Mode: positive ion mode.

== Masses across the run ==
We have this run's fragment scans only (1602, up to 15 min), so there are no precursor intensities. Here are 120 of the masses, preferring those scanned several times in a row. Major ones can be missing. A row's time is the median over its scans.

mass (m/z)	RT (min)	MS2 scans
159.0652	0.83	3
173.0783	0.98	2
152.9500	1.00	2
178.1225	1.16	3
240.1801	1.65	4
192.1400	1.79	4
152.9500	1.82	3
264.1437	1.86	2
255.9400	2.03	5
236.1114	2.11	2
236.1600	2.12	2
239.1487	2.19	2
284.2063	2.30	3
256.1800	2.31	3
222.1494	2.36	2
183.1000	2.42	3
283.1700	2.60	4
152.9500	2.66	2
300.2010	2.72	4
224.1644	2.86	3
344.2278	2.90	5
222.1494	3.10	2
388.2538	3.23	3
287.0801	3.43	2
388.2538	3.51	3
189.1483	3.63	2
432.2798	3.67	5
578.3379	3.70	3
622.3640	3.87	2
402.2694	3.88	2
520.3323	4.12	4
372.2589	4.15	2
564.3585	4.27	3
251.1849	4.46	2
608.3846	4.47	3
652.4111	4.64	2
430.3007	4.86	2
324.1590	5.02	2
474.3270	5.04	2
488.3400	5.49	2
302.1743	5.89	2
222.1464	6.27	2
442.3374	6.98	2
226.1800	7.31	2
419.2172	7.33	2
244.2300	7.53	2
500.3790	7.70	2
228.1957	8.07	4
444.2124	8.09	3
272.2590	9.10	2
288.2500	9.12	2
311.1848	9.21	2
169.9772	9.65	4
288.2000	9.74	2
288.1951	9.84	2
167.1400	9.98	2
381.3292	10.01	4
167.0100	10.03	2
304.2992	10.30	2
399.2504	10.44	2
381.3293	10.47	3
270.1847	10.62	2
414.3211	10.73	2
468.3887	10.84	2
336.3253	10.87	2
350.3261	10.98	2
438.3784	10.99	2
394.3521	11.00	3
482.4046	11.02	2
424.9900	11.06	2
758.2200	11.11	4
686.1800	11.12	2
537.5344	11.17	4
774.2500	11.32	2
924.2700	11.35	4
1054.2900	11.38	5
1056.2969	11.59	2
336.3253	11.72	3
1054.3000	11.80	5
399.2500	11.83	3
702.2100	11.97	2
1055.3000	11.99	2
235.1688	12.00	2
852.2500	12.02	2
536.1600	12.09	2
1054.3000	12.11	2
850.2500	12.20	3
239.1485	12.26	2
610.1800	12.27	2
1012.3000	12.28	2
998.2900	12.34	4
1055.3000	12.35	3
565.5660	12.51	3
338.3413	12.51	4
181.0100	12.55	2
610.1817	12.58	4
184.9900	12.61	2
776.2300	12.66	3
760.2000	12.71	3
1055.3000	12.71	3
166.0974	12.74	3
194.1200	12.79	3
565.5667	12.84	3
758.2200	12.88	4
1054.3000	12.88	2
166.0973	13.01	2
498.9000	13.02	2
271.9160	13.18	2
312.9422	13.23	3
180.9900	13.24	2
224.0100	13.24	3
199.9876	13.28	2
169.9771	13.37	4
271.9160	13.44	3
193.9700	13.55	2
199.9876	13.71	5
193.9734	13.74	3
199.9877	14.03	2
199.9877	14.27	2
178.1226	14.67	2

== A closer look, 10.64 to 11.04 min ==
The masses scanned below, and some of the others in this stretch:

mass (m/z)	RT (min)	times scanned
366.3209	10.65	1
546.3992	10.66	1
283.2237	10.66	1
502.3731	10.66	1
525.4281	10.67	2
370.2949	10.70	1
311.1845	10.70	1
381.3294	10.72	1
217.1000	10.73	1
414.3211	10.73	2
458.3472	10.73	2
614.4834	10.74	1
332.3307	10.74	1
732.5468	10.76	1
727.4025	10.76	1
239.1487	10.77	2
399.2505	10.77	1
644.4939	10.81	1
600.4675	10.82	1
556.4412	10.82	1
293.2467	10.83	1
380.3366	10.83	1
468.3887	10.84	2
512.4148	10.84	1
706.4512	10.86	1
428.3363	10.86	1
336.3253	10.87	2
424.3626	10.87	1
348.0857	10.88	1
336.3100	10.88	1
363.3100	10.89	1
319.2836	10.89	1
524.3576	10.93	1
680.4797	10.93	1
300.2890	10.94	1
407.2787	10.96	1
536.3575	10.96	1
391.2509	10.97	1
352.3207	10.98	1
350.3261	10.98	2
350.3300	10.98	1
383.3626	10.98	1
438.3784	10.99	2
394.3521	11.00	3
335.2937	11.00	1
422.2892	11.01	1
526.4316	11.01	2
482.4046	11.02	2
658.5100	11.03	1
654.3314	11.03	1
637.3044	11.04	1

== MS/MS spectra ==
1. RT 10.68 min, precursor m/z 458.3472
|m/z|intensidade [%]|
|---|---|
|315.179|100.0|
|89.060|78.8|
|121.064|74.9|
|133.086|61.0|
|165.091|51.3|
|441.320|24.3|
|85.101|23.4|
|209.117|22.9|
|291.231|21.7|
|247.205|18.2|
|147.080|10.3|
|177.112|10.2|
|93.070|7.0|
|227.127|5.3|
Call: Likely formula C25H44O6 ([M+NH4]+, ion C25H48NO6+). Confidence 1.00.
Possible structures for C25H44O6 [M+NH4]+ (probability): 0.28 CCCCCCC(C)(C)c1ccc(OCCOCCOCCOCCOCCO)cc1 | 0.14 CCCCCCCCCc1ccc(OCCOCCOCCOCCOCCO)cc1 | 0.58 none of these
Peaks: m/z 85.101 C6H13+ | m/z 93.070 C7H9+ | m/z 121.064 C8H9O+ | m/z 147.080 C10H11O+ | m/z 165.091 C10H13O2+ | m/z 209.117 C12H17O3+ | m/z 227.127 C12H19O4+ | m/z 247.205 C17H27O+ | m/z 315.179 C16H27O6+ loss of C9H21N | m/z 441.320 C25H45O6+ loss of NH3

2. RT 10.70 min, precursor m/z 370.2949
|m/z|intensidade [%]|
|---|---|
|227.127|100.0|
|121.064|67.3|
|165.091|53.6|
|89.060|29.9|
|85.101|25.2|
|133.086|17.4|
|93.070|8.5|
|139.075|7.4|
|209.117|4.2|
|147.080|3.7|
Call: Likely formula C21H36O4 ([M+NH4]+, ion C21H40NO4+). Confidence 0.99.
Possible structures for C21H36O4 [M+NH4]+ (probability): 0.29 CCCCCCC(C)(C)c1ccc(OCCOCCOCCO)cc1 | 0.71 none of these
Peaks: m/z 85.101 C6H13+ | m/z 93.070 C7H9+ | m/z 121.064 C8H9O+ | m/z 139.075 C8H11O2+ | m/z 165.091 C10H13O2+ | m/z 227.127 C12H19O4+ loss of C9H21N

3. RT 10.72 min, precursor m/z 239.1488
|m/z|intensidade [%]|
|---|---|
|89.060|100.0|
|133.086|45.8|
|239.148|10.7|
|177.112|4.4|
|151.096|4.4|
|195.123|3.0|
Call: [M+H]+ of C10H22O6; probably pentaethylene glycol, OCCOCCOCCOCCOCCO or a near isomer. Confidence 0.81.
Possible structures for C10H22O6 [M+H]+ (probability): 0.45 pentaethylene glycol, OCCOCCOCCOCCOCCO | 0.55 none of these
Peaks: m/z 89.060 C4H9O2+ loss of C6H14O4 | m/z 133.086 C6H13O3+ loss of C4H10O3 | m/z 151.096 C6H15O4+ loss of C4H8O2 | m/z 177.112 C8H17O4+ loss of C2H6O2 | m/z 239.148 C10H23O6+ (precursor)

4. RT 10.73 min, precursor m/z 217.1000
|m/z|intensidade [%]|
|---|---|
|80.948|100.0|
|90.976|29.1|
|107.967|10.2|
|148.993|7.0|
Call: Reads as inorganic or metal-containing ion. Confidence 0.80.

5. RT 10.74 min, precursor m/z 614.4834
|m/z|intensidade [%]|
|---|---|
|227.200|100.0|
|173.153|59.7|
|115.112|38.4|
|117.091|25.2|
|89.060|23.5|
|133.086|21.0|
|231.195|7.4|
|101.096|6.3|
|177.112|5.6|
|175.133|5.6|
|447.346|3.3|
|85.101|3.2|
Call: Best ion formula, uncertain: C31H68NO10+. This scan alone may not settle the call. Confidence 0.72.
Possible structures for C31H64O10 [M+NH4]+ (probability): 0.11 CCCCCCCCCCCCCOCCOCCOCCOCCOCCOCCOCCOCCOCCO | 0.03 CCCCCCCOCCOCCOCCOCCOCCOCCOCCOCCOCCOCCCCCC | 0.86 none of these
Peaks: m/z 89.060 C4H9O2+ | m/z 101.096 C6H13O+ | m/z 115.112 C7H15O+ | m/z 117.091 C6H13O2+ | m/z 133.086 C6H13O3+ | m/z 173.153 C10H21O2+ | m/z 175.133 C9H19O3+ | m/z 177.112 C8H17O4+ | m/z 227.200 C14H27O2+ | m/z 231.195 C13H27O3+

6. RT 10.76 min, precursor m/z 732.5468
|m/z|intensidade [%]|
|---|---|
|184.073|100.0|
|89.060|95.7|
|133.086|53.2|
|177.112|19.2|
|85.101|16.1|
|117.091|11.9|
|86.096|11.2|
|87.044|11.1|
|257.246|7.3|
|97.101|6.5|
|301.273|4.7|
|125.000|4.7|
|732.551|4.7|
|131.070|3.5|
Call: Low-mass fragments fit 133.086 C6H13O3+, 117.091 C6H13O2+, 97.101 C7H13+, 89.060 C4H9O2+, 87.044 C4H7O2+, 86.096 C5H12N+, 85.101 C6H13+.

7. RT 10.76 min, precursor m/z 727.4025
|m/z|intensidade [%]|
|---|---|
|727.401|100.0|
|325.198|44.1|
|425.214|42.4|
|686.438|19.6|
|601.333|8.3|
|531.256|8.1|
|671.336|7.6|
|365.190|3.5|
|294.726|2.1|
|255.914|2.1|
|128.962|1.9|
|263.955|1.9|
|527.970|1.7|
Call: Likely formula C39H60O11 ([M+Na]+, ion C39H60NaO11+). This scan alone may not settle the call. Confidence 0.72.
Peaks: m/z 325.198 C16H30NaO5+ | m/z 365.190 C27H25O+ | m/z 727.401 C39H60NaO11+ (precursor)

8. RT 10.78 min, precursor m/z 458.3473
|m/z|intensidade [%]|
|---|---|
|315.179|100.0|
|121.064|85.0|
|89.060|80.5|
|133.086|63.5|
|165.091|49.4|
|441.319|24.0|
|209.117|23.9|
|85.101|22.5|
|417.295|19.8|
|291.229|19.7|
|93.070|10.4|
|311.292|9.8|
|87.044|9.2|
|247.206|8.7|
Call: Likely formula C25H44O6 ([M+NH4]+, ion C25H48NO6+). Confidence 0.98. Likely class: Benzene and substituted derivatives.
Possible structures for C25H44O6 [M+NH4]+ (probability): 0.28 CCCCCCC(C)(C)c1ccc(OCCOCCOCCOCCOCCO)cc1 | 0.14 CCCCCCCCCc1ccc(OCCOCCOCCOCCOCCO)cc1 | 0.58 none of these
Peaks: m/z 85.101 C6H13+ | m/z 87.044 C4H7O2+ | m/z 93.070 C7H9+ | m/z 121.064 C8H9O+ | m/z 165.091 C10H13O2+ | m/z 209.117 C12H17O3+ | m/z 247.206 C17H27O+ | m/z 315.179 C16H27O6+ loss of C9H21N | m/z 441.319 C25H45O6+ loss of NH3

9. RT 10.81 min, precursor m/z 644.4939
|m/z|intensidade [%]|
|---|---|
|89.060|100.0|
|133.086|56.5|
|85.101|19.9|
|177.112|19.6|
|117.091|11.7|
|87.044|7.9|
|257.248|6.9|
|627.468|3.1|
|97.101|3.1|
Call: Tentatively CCCCCCCCCCCCOCCOCCOCCOCCOCCOCCOCCOCCOCCOCCO or a related isomer (C32H66O11, [M+NH4]+). Confidence 0.67.
Peaks: m/z 85.101 C6H13+ | m/z 87.044 C4H7O2+ | m/z 89.060 C4H9O2+ | m/z 117.091 C6H13O2+ | m/z 133.086 C6H13O3+ | m/z 177.112 C8H17O4+ | m/z 257.248 C16H33O2+

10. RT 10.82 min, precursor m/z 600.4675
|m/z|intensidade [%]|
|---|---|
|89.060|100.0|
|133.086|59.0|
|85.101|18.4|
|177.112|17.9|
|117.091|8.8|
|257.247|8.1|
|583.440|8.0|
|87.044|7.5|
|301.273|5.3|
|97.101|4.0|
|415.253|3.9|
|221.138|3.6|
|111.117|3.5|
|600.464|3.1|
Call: Tentatively CCCCCCCCCCOCC(C)OCC(C)OCCOCCOCCOCCOCCOCCOCCO or a related isomer (C30H62O10, [M+NH4]+). Confidence 0.50. Likely class: Organooxygen compounds.
Peaks: m/z 85.101 C6H13+ | m/z 87.044 C4H7O2+ | m/z 89.060 C4H9O2+ | m/z 117.091 C6H13O2+ | m/z 133.086 C6H13O3+ | m/z 177.112 C8H17O4+ | m/z 257.247 C16H33O2+ | m/z 301.273 C18H37O3+ | m/z 583.440 C30H63O10+ loss of NH3 | m/z 600.464 C30H66NO10+ (precursor)

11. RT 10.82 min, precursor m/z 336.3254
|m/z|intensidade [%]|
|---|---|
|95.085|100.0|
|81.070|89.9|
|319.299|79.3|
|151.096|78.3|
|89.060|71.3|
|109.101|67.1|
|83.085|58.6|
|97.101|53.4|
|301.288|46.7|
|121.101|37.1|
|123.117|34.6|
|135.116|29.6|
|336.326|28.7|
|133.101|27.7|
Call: Best ion formula, uncertain: C22H42NO+. Confidence 0.87.
Peaks: m/z 81.070 C6H9+ | m/z 83.085 C6H11+ | m/z 95.085 C7H11+ | m/z 97.101 C7H13+ | m/z 109.101 C8H13+ | m/z 121.101 C9H13+ | m/z 123.117 C9H15+ | m/z 133.101 C10H13+ | m/z 135.116 C10H15+ | m/z 301.288 C22H37+ loss of H2O + NH3 | m/z 319.299 C22H39O+ loss of NH3 | m/z 336.326 C22H42NO+ (precursor)

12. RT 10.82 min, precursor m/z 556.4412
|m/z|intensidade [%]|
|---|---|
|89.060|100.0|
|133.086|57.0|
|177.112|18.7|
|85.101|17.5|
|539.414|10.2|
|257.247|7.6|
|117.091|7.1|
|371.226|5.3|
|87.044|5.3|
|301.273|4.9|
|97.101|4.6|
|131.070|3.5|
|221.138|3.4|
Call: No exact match. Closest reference: Polidocanol, CCCCCCCCCCCCOCCOCCOCCOCCOCCOCCOCCOCCOCCO ([M+NH4]+ 600.4681), shifted by -44.0262 (-C2H4O). Formula C28H58O9, [M+NH4]+. The link is tentative.
Peaks: m/z 85.101 C6H13+ | m/z 87.044 C4H7O2+ | m/z 89.060 C4H9O2+ | m/z 97.101 C7H13+ | m/z 117.091 C6H13O2+ | m/z 131.070 C6H11O3+ | m/z 133.086 C6H13O3+ | m/z 177.112 C8H17O4+ | m/z 221.138 C10H21O5+ | m/z 257.247 C16H33O2+ | m/z 301.273 C18H37O3+ | m/z 371.226 C16H35O9+ loss of C12H27N | m/z 539.414 C28H59O9+ loss of NH3

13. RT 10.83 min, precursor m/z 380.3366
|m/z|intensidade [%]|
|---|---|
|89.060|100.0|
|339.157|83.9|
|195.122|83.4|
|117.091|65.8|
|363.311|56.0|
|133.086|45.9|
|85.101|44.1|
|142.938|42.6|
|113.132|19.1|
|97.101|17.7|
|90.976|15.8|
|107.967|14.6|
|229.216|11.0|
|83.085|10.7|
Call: [M+NH4]+ of C20H42O5; probably 3,6,9,12-Tetraoxatetracosan-1-ol, CCCCCCCCCCCCOCCOCCOCCOCCO or a near isomer. Confidence 0.75. Likely class: Organooxygen compounds.
Possible structures for C20H42O5 [M+NH4]+ (probability): 0.40 3,6,9,12-Tetraoxatetracosan-1-ol, CCCCCCCCCCCCOCCOCCOCCOCCO | 0.05 CCCCCCCCOCC(C)OCC(C)OCC(C)OCC(C)O | 0.55 none of these
Peaks: m/z 83.085 C6H11+ | m/z 85.101 C6H13+ | m/z 97.101 C7H13+ | m/z 113.132 C8H17+ | m/z 117.091 C6H13O2+ | m/z 195.122 C8H19O5+ loss of C12H27N | m/z 363.311 C20H43O5+ loss of NH3

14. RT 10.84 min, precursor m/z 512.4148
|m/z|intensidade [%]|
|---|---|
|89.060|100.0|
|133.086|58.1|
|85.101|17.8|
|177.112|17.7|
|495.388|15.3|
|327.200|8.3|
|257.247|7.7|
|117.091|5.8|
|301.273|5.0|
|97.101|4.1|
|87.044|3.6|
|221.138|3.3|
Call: [M+NH4]+ of C26H54O8; probably Dodecylheptaglycol, CCCCCCCCCCCCOCCOCCOCCOCCOCCOCCOCCO or a near isomer. Confidence 0.70. Likely class: Organooxygen compounds.
Peaks: m/z 85.101 C6H13+ | m/z 89.060 C4H9O2+ | m/z 97.101 C7H13+ | m/z 117.091 C6H13O2+ | m/z 133.086 C6H13O3+ | m/z 177.112 C8H17O4+ | m/z 257.247 C16H33O2+ | m/z 327.200 C14H31O8+ loss of C12H27N | m/z 495.388 C26H55O8+ loss of NH3

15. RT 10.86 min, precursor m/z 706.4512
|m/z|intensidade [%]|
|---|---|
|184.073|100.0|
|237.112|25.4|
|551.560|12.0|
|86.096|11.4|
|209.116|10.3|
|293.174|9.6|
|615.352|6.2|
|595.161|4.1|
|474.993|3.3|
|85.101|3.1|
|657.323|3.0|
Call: Candidate ion formulas, none certain: C39H64NO10+ 0.51. Assuming C39H64NO10+: assigned ions: 293.174 C17H25O4+, 237.112 C13H17O4+, 209.116 C12H17O3+, 86.096 C5H12N+.

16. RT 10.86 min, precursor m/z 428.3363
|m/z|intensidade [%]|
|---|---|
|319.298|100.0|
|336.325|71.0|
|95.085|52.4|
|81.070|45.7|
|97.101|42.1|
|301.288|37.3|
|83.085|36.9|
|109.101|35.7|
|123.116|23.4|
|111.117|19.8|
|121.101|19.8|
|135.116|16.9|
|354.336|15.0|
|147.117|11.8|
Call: Composition C24H46NO5+; not identified further. Confidence 0.96.
Peaks: m/z 81.070 C6H9+ | m/z 83.085 C6H11+ | m/z 95.085 C7H11+ | m/z 97.101 C7H13+ | m/z 109.101 C8H13+ | m/z 111.117 C8H15+ | m/z 121.101 C9H13+ | m/z 123.116 C9H15+ | m/z 135.116 C10H15+ | m/z 147.117 C11H15+ | m/z 301.288 C22H37+ | m/z 319.298 C22H39O+ loss of C2H7NO4 | m/z 336.325 C22H42NO+ loss of C2H4O4 | m/z 354.336 C22H44NO2+ loss of C2H2O3

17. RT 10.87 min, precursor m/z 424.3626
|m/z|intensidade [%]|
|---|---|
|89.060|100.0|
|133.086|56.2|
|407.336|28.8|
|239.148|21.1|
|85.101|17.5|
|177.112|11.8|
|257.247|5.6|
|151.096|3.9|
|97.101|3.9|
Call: [M+NH4]+ of C22H46O6; probably Laureth-5, CCCCCCCCCCCCOCCOCCOCCOCCOCCO or a near isomer. Confidence 0.82.
Peaks: m/z 85.101 C6H13+ | m/z 239.148 C10H23O6+ loss of C12H27N | m/z 407.336 C22H47O6+ loss of NH3

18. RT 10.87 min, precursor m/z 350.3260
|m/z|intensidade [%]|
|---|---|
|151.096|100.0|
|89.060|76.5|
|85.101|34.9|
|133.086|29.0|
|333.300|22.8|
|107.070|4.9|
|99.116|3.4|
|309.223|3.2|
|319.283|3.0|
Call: Tentatively 2-[2-(2-tridecoxyethoxy)ethoxy]ethanol, CCCCCCCCCCCCCOCCOCCOCCO or a related isomer (C19H40O4, [M+NH4]+). Confidence 0.57.
Peaks: m/z 85.101 C6H13+ | m/z 107.070 C4H11O3+ | m/z 151.096 C6H15O4+ loss of C13H29N | m/z 333.300 C19H41O4+ loss of NH3

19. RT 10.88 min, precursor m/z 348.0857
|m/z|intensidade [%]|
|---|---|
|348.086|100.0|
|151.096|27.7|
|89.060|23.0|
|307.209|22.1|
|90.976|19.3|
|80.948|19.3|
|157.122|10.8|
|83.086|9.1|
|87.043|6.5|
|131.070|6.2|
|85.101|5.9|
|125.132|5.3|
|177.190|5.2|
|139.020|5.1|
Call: Low-mass fragments fit 157.122 C9H17O2+, 131.070 C6H11O3+, 125.132 C9H17+, 89.060 C4H9O2+, 87.043 C4H7O2+, 85.101 C6H13+, 83.086 C6H11+.

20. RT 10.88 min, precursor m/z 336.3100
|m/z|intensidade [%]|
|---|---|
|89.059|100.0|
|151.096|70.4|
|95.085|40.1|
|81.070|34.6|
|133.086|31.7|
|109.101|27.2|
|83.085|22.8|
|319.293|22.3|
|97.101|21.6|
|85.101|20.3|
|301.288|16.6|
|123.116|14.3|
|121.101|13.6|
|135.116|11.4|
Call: [M+NH4]+ of C18H38O4; probably Triethylene Glycol Monododecyl Ether, CCCCCCCCCCCCOCCOCCOCCO or a near isomer. Confidence 0.78.
Peaks: m/z 81.070 C6H9+ | m/z 83.085 C6H11+ | m/z 85.101 C6H13+ | m/z 95.085 C7H11+ | m/z 97.101 C7H13+ | m/z 109.101 C8H13+ | m/z 121.101 C9H13+ | m/z 123.116 C9H15+ | m/z 135.116 C10H15+ | m/z 151.096 C6H15O4+ loss of C12H27N

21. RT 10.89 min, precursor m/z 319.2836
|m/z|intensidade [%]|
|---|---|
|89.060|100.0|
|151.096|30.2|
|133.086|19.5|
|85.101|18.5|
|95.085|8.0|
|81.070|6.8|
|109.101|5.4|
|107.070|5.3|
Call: Elutes with scan 20, and together they fit one molecule, C18H38O4, as [M+NH4]+ there and [M+H]+ here. Tentative: Triethylene Glycol Monododecyl Ether (C18H38O4, [M+H]+), CCCCCCCCCCCCOCCOCCOCCO, or a close isomer. Chain isomers are possible.
Peaks: m/z 85.101 C6H13+ | m/z 107.070 C4H11O3+ | m/z 151.096 C6H15O4+ loss of C12H24

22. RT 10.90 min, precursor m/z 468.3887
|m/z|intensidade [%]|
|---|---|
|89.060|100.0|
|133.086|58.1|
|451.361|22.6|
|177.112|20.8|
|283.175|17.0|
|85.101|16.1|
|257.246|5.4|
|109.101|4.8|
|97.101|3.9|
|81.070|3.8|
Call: Likely formula C24H50O7 ([M+NH4]+, ion C24H54NO7+). Confidence 0.81.
Possible structures for C24H50O7 [M+NH4]+ (probability): 0.38 Hexaethylene glycol monododecyl ether, CCCCCCCCCCCCOCCOCCOCCOCCOCCOCCO | 0.05 CCCCCCCCCCC(C)OCCOCCOCCOCCOCCOCCO (in silico) | 0.57 none of these
Peaks: m/z 85.101 C6H13+ | m/z 109.101 C8H13+ | m/z 283.175 C12H27O7+ loss of C12H27N | m/z 451.361 C24H51O7+ loss of NH3

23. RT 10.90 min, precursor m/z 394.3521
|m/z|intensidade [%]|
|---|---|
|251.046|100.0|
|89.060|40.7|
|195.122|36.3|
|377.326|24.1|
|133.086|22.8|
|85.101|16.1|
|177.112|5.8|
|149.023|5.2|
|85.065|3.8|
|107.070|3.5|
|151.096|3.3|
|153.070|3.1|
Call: Likely formula C21H44O5 ([M+NH4]+, ion C21H48NO5+). This scan alone may not settle the call. Confidence 0.91.
Possible structures for C21H44O5 [M+NH4]+ (probability): 0.12 2-[2-[2-(2-tridecoxyethoxy)ethoxy]ethoxy]ethanol, CCCCCCCCCCCCCOCCOCCOCCOCCO | 0.06 2-[2-[2-(2-tridecan-7-yloxyethoxy)ethoxy]ethoxy]ethanol, CCCCCCC(CCCCCC)OCCOCCOCCOCCO | 0.04 CCCCCCCCCCCC(C)OCCOCCOCCOCCO (in silico) | 0.78 none of these
Peaks: m/z 85.101 C6H13+ | m/z 195.122 C8H19O5+ loss of C13H29N | m/z 377.326 C21H45O5+ loss of NH3

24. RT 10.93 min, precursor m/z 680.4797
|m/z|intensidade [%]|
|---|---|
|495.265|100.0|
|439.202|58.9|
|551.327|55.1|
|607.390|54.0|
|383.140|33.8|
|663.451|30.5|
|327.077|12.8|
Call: Tentatively Tris(2,4-di-tert-butylphenyl)phosphate, CC(C)(C)c1ccc(OP(=O)(Oc2ccc(C(C)(C)C)cc2C(C)(C)C)Oc2ccc(C(C)(C)C)cc2C(C)(C)C)c(C(C)(C)C)c1 (C42H63O4P, [M+NH4]+). Confidence 0.53.
Possible structures for C42H63O4P [M+NH4]+ (probability): 0.53 Tris(2,4-di-tert-butylphenyl)phosphate, CC(C)(C)c1ccc(OP(=O)(Oc2ccc(C(C)(C)C)cc2C(C)(C)C)Oc2ccc(C(C)(C)C)cc2C(C)(C)C)c(C(C)(C)C)c1 | 0.47 none of these
Peaks: m/z 327.077 C18H16O4P+ | m/z 383.140 C22H24O4P+ | m/z 439.202 C26H32O4P+ | m/z 495.265 C30H40O4P+ loss of C12H27N | m/z 551.327 C34H48O4P+ loss of C8H19N | m/z 607.390 C38H56O4P+ loss of C4H11N | m/z 663.451 C42H64O4P+ loss of NH3

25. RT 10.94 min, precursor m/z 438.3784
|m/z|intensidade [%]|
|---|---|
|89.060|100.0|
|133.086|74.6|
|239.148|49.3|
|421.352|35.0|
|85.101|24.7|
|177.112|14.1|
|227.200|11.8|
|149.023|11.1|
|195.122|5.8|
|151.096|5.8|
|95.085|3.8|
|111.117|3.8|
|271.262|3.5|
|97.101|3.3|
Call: Likely formula C23H48O6 ([M+NH4]+, ion C23H52NO6+). Confidence 0.98.
Peaks: m/z 85.101 C6H13+ | m/z 151.096 C6H15O4+ | m/z 195.122 C8H19O5+ | m/z 227.200 C14H27O2+ | m/z 239.148 C10H23O6+ loss of C13H29N | m/z 421.352 C23H49O6+ loss of NH3

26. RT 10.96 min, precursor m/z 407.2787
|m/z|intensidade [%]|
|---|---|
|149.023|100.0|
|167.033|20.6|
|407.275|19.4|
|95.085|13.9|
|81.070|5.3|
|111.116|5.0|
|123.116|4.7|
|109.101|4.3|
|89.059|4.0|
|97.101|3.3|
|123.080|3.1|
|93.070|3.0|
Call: Likely formula C24H38O5 ([M+H]+, ion C24H39O5+). Confidence 0.96. Likely class: Benzene and substituted derivatives.
Possible structures for C24H38O5 [M+H]+ (probability): 0.05 CCCCC(CC)COC(=O)c1ccccc1C(=O)OCC(CC)CC(O)CC | 0.05 CCCCCCCCOC(=O)c1ccccc1C(=O)OCCCCCCCCO (in silico) | 0.90 none of these
Peaks: m/z 81.070 C6H9+ | m/z 95.085 C7H11+ | m/z 109.101 C8H13+ | m/z 111.116 C8H15+ | m/z 123.116 C9H15+ | m/z 149.023 C8H5O3+ | m/z 167.033 C8H7O4+ | m/z 407.275 C24H39O5+ (precursor)

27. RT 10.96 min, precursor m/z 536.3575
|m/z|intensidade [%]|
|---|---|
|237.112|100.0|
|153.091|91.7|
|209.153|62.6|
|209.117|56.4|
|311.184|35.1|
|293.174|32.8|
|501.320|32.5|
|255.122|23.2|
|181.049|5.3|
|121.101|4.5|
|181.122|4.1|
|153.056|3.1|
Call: Likely formula C30H46O7 ([M+NH4]+, ion C30H50NO7+). Confidence 0.87.
Peaks: m/z 121.101 C9H13+ | m/z 153.091 C9H13O2+ | m/z 181.049 C9H9O4+ | m/z 181.122 C11H17O2+ | m/z 209.117 C12H17O3+ | m/z 209.153 C13H21O2+ | m/z 237.112 C13H17O4+ | m/z 255.122 C13H19O5+ | m/z 293.174 C17H25O4+ | m/z 311.184 C17H27O5+ | m/z 501.320 C30H45O6+ loss of H2O + NH3

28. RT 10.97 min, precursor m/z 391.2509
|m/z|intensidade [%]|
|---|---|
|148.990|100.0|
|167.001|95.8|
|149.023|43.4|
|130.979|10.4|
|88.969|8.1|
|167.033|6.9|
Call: Likely formula C20H38O5S ([M+H]+, ion C20H39O5S+). Confidence 0.87.
Possible structures for C20H38O5S [M+H]+ (probability): 0.13 CCCCC(CC)COC(=O)CS(=O)CC(=O)OCC(CC)CCCC (in silico) | 0.04 bis(2-ethylhexyl) 2-hydroxysulfanylbutanedioate, CCCCC(CC)COC(=O)CC(SO)C(=O)OCC(CC)CCCC | 0.83 none of these
Peaks: m/z 88.969 C2HO2S+ | m/z 130.979 C4H3O3S+ | m/z 148.990 C4H5O4S+ | m/z 167.001 C4H7O5S+

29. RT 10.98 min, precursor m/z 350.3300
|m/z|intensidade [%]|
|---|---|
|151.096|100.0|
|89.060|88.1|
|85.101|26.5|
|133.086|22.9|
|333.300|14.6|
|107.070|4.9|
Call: Low-mass fragments fit 133.086 C6H13O3+, 89.060 C4H9O2+, 85.101 C6H13+.

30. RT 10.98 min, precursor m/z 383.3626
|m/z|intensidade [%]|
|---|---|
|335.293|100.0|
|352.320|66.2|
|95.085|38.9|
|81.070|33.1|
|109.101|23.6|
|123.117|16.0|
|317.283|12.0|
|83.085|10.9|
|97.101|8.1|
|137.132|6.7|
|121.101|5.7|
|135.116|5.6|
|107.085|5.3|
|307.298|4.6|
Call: Losses from the precursor: CH5N to 352.320. Low-mass fragments fit 137.132 C10H17+, 135.116 C10H15+, 123.117 C9H15+, 121.101 C9H13+, 109.101 C8H13+, 107.085 C8H11+, 97.101 C7H13+, 95.085 C7H11+, 83.085 C6H11+, 81.070 C6H9+. Candidate ion formulas, none certain: C23H47N2O2+ 0.31.

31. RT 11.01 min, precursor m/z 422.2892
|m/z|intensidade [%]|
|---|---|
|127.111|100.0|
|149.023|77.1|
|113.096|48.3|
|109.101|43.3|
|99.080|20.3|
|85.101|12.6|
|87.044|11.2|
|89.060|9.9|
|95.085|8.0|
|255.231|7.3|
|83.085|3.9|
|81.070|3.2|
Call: Best ion formula, uncertain: C24H40NO5+. Confidence 0.86.
Peaks: m/z 85.101 C6H13+ | m/z 87.044 C4H7O2+ | m/z 95.085 C7H11+ | m/z 99.080 C6H11O+ | m/z 109.101 C8H13+ | m/z 113.096 C7H13O+ | m/z 127.111 C8H15O+ | m/z 149.023 C8H5O3+ | m/z 255.231 C16H31O2+ loss of C8H9NO3

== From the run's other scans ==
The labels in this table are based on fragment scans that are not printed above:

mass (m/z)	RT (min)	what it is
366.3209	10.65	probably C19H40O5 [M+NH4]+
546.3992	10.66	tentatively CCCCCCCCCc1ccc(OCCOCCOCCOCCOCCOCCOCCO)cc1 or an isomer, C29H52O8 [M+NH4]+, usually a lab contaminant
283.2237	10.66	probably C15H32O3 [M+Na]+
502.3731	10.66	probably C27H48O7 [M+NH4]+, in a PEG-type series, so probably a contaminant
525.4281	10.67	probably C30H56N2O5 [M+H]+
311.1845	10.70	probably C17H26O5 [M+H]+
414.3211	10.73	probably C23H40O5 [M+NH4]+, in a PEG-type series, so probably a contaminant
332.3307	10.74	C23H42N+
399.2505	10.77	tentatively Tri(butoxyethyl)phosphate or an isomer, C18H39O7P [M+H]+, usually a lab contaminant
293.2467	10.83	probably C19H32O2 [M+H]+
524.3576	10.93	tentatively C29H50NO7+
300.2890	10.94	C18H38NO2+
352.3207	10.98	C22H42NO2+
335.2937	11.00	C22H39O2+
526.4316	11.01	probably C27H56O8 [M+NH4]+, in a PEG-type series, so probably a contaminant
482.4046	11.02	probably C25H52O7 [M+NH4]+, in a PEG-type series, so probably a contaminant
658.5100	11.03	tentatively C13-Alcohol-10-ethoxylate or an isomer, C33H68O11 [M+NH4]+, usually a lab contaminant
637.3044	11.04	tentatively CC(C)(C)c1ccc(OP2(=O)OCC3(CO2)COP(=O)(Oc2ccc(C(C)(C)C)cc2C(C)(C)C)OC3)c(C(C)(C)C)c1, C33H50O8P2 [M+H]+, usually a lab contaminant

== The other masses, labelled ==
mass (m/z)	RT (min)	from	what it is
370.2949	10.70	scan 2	probably C21H36O4 [M+NH4]+, in a PEG-type series, so probably a contaminant
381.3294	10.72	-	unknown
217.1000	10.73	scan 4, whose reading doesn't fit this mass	unknown
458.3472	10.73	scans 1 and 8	probably C25H44O6 [M+NH4]+, in a PEG-type series, so probably a contaminant
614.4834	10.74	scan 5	tentatively C31H68NO10+, in a PEG-type series, so probably a contaminant
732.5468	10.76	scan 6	unknown
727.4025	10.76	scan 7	probably C39H60O11 [M+Na]+
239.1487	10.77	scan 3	likely pentaethylene glycol or an isomer, C10H22O6 [M+H]+, usually a lab contaminant
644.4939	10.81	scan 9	tentatively CCCCCCCCCCCCOCCOCCOCCOCCOCCOCCOCCOCCOCCOCCO or an isomer, C32H66O11 [M+NH4]+, usually a lab contaminant
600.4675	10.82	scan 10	tentatively CCCCCCCCCCOCC(C)OCC(C)OCCOCCOCCOCCOCCOCCOCCO or an isomer, C30H62O10 [M+NH4]+, usually a lab contaminant
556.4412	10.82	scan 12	probably C28H58O9 [M+NH4]+, in a PEG-type series, so probably a contaminant
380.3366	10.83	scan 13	likely 3,6,9,12-Tetraoxatetracosan-1-ol or an isomer, C20H42O5 [M+NH4]+, usually a lab contaminant
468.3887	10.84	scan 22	probably C24H50O7 [M+NH4]+, in a PEG-type series, so probably a contaminant
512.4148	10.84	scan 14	likely Dodecylheptaglycol or an isomer, C26H54O8 [M+NH4]+, usually a lab contaminant
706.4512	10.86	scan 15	unknown
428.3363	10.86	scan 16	C24H46NO5+
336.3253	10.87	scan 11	tentatively C22H42NO+
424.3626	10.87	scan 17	likely Laureth-5 or an isomer, C22H46O6 [M+NH4]+, usually a lab contaminant
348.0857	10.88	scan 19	unknown
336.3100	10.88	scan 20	likely Triethylene Glycol Monododecyl Ether or an isomer, C18H38O4 [M+NH4]+, usually a lab contaminant
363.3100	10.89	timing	probably [M+H]+ of the molecule that gives 380.3366 (likely 3,6,9,12-Tetraoxatetracosan-1-ol or an isomer), usually a lab contaminant
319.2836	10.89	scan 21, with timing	probably [M+H]+ of the molecule that gives 336.3100 (likely Triethylene Glycol Monododecyl Ether or an isomer), usually a lab contaminant
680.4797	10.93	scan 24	tentatively Tris(2,4-di-tert-butylphenyl)phosphate, C42H63O4P [M+NH4]+, usually a lab contaminant
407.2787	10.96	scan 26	probably C24H38O5 [M+H]+
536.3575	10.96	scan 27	probably C30H46O7 [M+NH4]+
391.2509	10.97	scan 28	probably C20H38O5S [M+H]+
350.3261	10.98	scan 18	tentatively 2-[2-(2-tridecoxyethoxy)ethoxy]ethanol or an isomer, C19H40O4 [M+NH4]+, usually a lab contaminant
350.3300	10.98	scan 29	unknown
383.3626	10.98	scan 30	unknown
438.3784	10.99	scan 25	probably C23H48O6 [M+NH4]+, in a PEG-type series, so probably a contaminant
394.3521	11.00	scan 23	probably C21H44O5 [M+NH4]+, in a PEG-type series, so probably a contaminant
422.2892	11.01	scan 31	tentatively C24H40NO5+
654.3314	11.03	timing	probably [M+NH4]+ of the molecule that gives 637.3044 (C33H50O8P2), usually a lab contaminant

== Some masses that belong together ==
- At 10.83 min, 2 masses probably come from one molecule, likely 3,6,9,12-Tetraoxatetracosan-1-ol or an isomer (C20H42O5), usually a lab contaminant: 380.3366 [M+NH4]+ and 363.3100 [M+H]+.
- At 10.88 min, 2 masses probably come from one molecule, likely Triethylene Glycol Monododecyl Ether or an isomer (C18H38O4), usually a lab contaminant: 336.3100 [M+NH4]+ and 319.2836 [M+H]+.
- At 11.04 min, 2 masses probably come from one molecule, tentatively CC(C)(C)c1ccc(OP2(=O)OCC3(CO2)COP(=O)(Oc2ccc(C(C)(C)C)cc2C(C)(C)C)OC3)c(C(C)(C)C)c1 (C33H50O8P2), usually a lab contaminant: 637.3044 [M+H]+ and 654.3314 [M+NH4]+.